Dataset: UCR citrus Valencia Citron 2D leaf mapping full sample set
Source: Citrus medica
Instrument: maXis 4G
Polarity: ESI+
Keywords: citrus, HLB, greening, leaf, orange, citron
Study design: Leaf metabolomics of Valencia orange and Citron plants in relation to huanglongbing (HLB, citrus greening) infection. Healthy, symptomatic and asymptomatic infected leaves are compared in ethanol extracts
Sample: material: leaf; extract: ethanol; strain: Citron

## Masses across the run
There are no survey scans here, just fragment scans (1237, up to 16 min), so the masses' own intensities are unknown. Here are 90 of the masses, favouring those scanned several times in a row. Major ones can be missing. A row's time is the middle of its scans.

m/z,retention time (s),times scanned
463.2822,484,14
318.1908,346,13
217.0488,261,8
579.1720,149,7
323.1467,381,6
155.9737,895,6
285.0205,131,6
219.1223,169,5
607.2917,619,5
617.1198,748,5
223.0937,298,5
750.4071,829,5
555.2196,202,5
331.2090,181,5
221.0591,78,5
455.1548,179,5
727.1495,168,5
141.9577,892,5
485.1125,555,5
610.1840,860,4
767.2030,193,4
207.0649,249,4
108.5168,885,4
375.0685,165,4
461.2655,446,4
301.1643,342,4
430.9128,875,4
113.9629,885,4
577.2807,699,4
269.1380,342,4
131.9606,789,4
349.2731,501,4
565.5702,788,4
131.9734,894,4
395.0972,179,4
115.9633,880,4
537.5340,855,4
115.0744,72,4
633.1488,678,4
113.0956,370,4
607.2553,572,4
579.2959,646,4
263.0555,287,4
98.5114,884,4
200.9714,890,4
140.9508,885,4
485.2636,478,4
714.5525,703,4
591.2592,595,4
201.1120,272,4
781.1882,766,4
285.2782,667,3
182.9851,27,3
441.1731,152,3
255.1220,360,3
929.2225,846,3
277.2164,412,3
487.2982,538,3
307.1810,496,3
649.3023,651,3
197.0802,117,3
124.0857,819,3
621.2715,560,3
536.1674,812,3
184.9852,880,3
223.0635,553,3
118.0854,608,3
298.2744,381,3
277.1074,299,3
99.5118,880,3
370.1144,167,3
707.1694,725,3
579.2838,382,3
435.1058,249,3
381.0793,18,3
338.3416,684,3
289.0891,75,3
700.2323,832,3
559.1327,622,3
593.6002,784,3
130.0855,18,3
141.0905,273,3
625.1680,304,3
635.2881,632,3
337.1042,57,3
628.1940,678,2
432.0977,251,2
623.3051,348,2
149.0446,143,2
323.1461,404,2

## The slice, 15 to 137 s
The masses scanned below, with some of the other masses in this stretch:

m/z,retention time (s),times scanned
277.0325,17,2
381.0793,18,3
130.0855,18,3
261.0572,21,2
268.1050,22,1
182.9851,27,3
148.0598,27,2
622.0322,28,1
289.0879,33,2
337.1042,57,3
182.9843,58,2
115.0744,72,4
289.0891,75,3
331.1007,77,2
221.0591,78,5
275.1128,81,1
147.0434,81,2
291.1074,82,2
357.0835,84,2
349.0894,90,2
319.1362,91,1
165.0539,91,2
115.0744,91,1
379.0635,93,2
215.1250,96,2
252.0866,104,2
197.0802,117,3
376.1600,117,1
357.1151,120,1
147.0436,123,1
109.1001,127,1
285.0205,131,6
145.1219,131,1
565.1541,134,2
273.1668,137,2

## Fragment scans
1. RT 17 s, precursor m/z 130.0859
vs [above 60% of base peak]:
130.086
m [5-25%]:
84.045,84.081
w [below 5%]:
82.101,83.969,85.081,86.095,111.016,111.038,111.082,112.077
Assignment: Tentatively Pipecolic acid, O=C(O)C1CCCCN1 (C6H11NO2, [M+H]+). Class: Carboxylic acids and derivatives.
Peaks:
84.045 C4H6NO+ loss of C2H6O
84.081 C5H10N+ loss of CH2O2
86.095 C5H12N+ loss of CO2
130.086 precursor
Candidates for C6H11NO2 [M+H]+, with the chance of each:
Pipecolic acid, O=C(O)C1CCCCN1 68%
not listed 32%

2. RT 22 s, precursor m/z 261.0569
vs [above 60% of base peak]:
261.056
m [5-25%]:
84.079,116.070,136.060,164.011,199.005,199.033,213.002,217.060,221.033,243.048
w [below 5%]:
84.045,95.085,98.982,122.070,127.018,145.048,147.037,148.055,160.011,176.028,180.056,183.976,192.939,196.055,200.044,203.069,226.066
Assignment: Ion formula probably C8H14NaO8+. A better scan would help confirm this.

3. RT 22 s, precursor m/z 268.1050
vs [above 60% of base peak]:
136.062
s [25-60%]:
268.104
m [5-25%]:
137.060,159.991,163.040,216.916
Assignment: Ion formula probably C10H14N5O4+.
Peaks:
136.062 C5H6N5+ loss of C5H8O4
268.104 precursor
Candidates for C10H13N5O4 [M+H]+, with the chance of each:
Adenosine, Nc1ncnc2c1ncn2C1OC(CO)C(O)C1O 30%
not listed 70%

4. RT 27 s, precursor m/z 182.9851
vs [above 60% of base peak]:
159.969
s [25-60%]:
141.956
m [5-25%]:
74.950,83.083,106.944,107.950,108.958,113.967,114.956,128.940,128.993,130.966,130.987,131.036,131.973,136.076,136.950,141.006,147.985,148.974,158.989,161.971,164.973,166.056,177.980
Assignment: Reads as inorganic or metal-containing ion. A better scan would help confirm this.

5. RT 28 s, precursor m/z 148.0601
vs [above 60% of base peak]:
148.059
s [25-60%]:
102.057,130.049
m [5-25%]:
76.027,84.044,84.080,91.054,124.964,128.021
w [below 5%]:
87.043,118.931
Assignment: Tentatively glutamic acid, NC(CCC(=O)O)C(=O)O (C5H9NO4, [M+H]+).

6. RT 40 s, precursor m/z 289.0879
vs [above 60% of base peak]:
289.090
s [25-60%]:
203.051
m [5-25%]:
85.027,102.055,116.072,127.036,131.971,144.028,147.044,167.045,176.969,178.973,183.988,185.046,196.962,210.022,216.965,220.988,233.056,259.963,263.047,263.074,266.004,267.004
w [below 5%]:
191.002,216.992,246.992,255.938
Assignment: Ion formula probably C10H18NaO8+. A better scan would help confirm this.

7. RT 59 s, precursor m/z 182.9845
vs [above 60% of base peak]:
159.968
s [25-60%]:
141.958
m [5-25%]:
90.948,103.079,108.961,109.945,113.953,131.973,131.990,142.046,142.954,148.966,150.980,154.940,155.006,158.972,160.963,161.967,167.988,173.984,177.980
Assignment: Reads as inorganic or metal-containing ion. A better scan would help confirm this.

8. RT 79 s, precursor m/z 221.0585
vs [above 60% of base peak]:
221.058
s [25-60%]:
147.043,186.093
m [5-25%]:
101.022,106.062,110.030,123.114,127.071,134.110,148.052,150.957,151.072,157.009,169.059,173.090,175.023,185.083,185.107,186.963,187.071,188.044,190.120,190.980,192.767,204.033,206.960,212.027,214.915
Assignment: Composition C10H10ClN4+; not identified further. A better scan would help confirm this.

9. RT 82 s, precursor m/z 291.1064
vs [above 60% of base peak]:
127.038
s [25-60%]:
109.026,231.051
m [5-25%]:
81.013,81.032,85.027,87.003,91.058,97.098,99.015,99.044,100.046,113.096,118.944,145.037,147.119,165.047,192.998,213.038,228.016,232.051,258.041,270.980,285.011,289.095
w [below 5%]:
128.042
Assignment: Ion formula probably C12H19O8+. A better scan would help confirm this.
Peaks:
81.032 C5H5O+
85.027 C4H5O2+
99.044 C5H7O2+ loss of C7H12O6
113.096 C7H13O+ loss of C5H6O7
127.038 C6H7O3+ loss of C6H12O5
192.998 C5H5O8+ loss of C7H14
213.038 C9H9O6+
231.051 C9H11O7+ loss of C3H8O

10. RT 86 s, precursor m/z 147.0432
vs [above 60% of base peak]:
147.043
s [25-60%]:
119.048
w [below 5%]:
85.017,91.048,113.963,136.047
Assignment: Ion formula probably C9H7O2+.
Peaks:
119.048 C8H7O+ loss of CO
147.043 precursor

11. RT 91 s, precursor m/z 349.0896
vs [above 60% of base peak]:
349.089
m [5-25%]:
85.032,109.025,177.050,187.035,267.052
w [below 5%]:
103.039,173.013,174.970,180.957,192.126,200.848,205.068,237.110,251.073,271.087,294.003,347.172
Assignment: Ion formula probably C15H18NaO8+.

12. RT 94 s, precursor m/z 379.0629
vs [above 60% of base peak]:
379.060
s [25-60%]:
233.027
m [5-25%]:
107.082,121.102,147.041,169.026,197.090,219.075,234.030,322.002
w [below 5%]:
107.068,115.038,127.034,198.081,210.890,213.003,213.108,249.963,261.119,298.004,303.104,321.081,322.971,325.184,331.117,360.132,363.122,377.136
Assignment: [M+Na]+ of C15H16O10; a weak lead is Coumaroyl + C6H9O8, O=C(C=Cc1ccc(O)cc1)OC(C(=O)O)C(O)C(O)C(O)C(=O)O or something close to it. A better scan would help confirm this.
Peaks:
115.038 C5H7O3+
121.102 C9H13+
147.041 C7H8NaO2+
169.026 C9H6NaO2+
213.003 C8H5O7+ loss of C7H11NaO3
379.060 precursor
Candidates for C15H16O10 [M+Na]+, with the chance of each:
Coumaroyl + C6H9O8, O=C(C=Cc1ccc(O)cc1)OC(C(=O)O)C(O)C(O)C(O)C(=O)O 25%
not listed 75%

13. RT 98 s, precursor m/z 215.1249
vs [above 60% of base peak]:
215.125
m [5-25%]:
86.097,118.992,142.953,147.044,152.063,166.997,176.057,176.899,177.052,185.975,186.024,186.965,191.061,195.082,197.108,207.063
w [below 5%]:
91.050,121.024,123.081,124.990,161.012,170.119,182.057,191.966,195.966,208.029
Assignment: Unknown.

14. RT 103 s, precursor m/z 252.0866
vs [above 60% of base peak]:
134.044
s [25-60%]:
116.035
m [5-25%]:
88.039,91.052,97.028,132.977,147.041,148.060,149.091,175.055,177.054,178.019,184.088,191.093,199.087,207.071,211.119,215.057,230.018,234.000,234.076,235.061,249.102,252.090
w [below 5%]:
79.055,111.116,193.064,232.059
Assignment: Likely Phenylacetylaspartic acid, O=C(O)CC(NC(=O)Cc1ccccc1)C(=O)O or a close isomer (C12H13NO5, [M+H]+). Class: Carboxylic acids and derivatives.
Peaks:
79.055 C6H7+ loss of C6H7NO5
88.039 C3H6NO2+ loss of C9H8O3
97.028 C5H5O2+ loss of C7H9NO3
116.035 C4H6NO3+ loss of C8H8O2
134.044 C4H8NO4+ loss of C8H6O
148.060 C5H10NO4+ loss of C7H4O
177.054 C10H9O3+ loss of C2H5NO2
234.076 C12H12NO4+ loss of H2O
235.061 C12H11O5+ loss of NH3
Candidates for C12H13NO5 [M+H]+, with the chance of each:
Phenylacetylaspartic acid, O=C(O)CC(NC(=O)Cc1ccccc1)C(=O)O 43%
not listed 57%

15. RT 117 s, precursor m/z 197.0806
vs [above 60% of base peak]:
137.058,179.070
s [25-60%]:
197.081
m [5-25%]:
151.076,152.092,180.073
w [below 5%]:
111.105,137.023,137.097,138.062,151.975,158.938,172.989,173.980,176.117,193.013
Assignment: Tentatively 4Hydroxy3MEthoxyPhenylPropionic acid, COc1cc(CCC(=O)O)ccc1O (C10H12O4, [M+H]+).
Peaks:
137.023 C7H5O3+ loss of C3H8O
137.058 C8H9O2+ loss of C2H4O2
151.076 C9H11O2+ loss of CH2O2
179.070 C10H11O3+ loss of H2O
197.081 precursor
Candidates for C10H12O4 [M+H]+, with the chance of each:
4Hydroxy3MEthoxyPhenylPropionic acid, COc1cc(CCC(=O)O)ccc1O 59%
COc1ccc(CCC(=O)O)cc1O 7%
not listed 34%

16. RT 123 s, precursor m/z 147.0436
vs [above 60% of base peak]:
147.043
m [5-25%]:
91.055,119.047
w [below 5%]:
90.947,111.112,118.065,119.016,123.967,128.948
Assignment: Composition C9H7O2+; not identified further.

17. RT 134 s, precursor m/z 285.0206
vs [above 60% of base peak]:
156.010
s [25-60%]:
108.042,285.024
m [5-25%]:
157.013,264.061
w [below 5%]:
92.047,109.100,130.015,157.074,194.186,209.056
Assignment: Likely Sulfachloropyridazine, Nc1ccc(S(=O)(=O)Nc2ccc(Cl)nn2)cc1 (C10H9ClN4O2S, [M+H]+). Class: Benzene and substituted derivatives.
Peaks:
156.010 C6H6NO2S+ loss of C4H4ClN3
Candidates for C10H9ClN4O2S [M+H]+, with the chance of each:
Sulfachloropyridazine, Nc1ccc(S(=O)(=O)Nc2ccc(Cl)nn2)cc1 80%
Sulfaclozine, Nc1ccc(S(=O)(=O)Nc2cncc(Cl)n2)cc1 5%
not listed 15%

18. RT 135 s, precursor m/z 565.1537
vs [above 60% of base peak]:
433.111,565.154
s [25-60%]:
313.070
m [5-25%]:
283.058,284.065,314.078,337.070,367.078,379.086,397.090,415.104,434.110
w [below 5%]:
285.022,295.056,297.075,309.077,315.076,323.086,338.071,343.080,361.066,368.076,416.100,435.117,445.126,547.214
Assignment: Likely formula C26H28O14 ([M+H]+, ion C26H29O14+). Class: Flavonoids.
Peaks:
283.058 C16H11O5+
297.075 C17H13O5+
309.077 C18H13O5+
313.070 C17H13O6+
337.070 C19H13O6+
343.080 C18H15O7+
367.078 C20H15O7+ loss of C6H14O7
379.086 C14H19O12+ loss of C12H10O2
397.090 C21H17O8+ loss of C5H12O6
433.111 C21H21O10+ loss of C5H8O4
565.154 precursor
Candidates for C26H28O14 [M+H]+, with the chance of each:
Isovitexin 2''-O-arabinoside, O=c1cc(-c2ccc(O)cc2)oc2cc(O)c(C3OC(CO)C(O)C(O)C3OC3OCC(O)C(O)C3O)c(O)c12 10%
O=c1cc(-c2ccc(O)cc2)oc2c(C3OC(CO)C(O)C(O)C3OC3OCC(O)C(O)C3O)c(O)cc(O)c12 6%
O=c1cc(-c2ccc(O)cc2)oc2c(C3OC(CO)C(O)C(O)C3OC3OC(CO)C(O)C3O)c(O)cc(O)c12 4%
not listed 80%

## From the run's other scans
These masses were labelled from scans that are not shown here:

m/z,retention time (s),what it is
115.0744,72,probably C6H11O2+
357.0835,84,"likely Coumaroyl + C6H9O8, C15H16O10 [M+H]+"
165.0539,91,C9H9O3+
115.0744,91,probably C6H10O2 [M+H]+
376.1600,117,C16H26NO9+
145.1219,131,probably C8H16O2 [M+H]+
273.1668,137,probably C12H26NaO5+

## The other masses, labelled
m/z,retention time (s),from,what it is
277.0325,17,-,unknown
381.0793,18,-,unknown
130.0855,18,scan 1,"tentatively Pipecolic acid, C6H11NO2 [M+H]+"
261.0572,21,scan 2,tentatively C8H14NaO8+
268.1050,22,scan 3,tentatively C10H14N5O4+
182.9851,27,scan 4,probably an inorganic or metal-containing ion
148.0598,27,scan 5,"tentatively glutamic acid, C5H9NO4 [M+H]+"
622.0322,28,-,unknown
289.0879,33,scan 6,tentatively C10H18NaO8+
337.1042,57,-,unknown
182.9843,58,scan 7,probably an inorganic or metal-containing ion
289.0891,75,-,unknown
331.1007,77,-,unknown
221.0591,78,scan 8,probably C10H10ClN4+
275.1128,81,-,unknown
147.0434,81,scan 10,tentatively C9H7O2+
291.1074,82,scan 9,tentatively C12H19O8+
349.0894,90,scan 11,tentatively C15H18NaO8+
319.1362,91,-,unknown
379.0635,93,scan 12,"tentatively Coumaroyl + C6H9O8 or an isomer, C15H16O10 [M+Na]+"
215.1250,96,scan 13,unknown
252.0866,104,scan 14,"likely Phenylacetylaspartic acid or an isomer, C12H13NO5 [M+H]+"
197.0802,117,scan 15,"tentatively 4Hydroxy3MEthoxyPhenylPropionic acid, C10H12O4 [M+H]+"
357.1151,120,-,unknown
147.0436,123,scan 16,probably C9H7O2+
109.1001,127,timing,probably [M+H-2H2O]+ of the molecule that gives 145.1219 (C8H16O2)
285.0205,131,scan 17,"likely Sulfachloropyridazine, C10H9ClN4O2S [M+H]+, often an added standard"
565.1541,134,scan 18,probably C26H28O14 [M+H]+

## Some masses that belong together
- At 131 s, 2 masses probably come from one molecule, C8H16O2: 145.1219 [M+H]+ and 109.1001 [M+H-2H2O]+.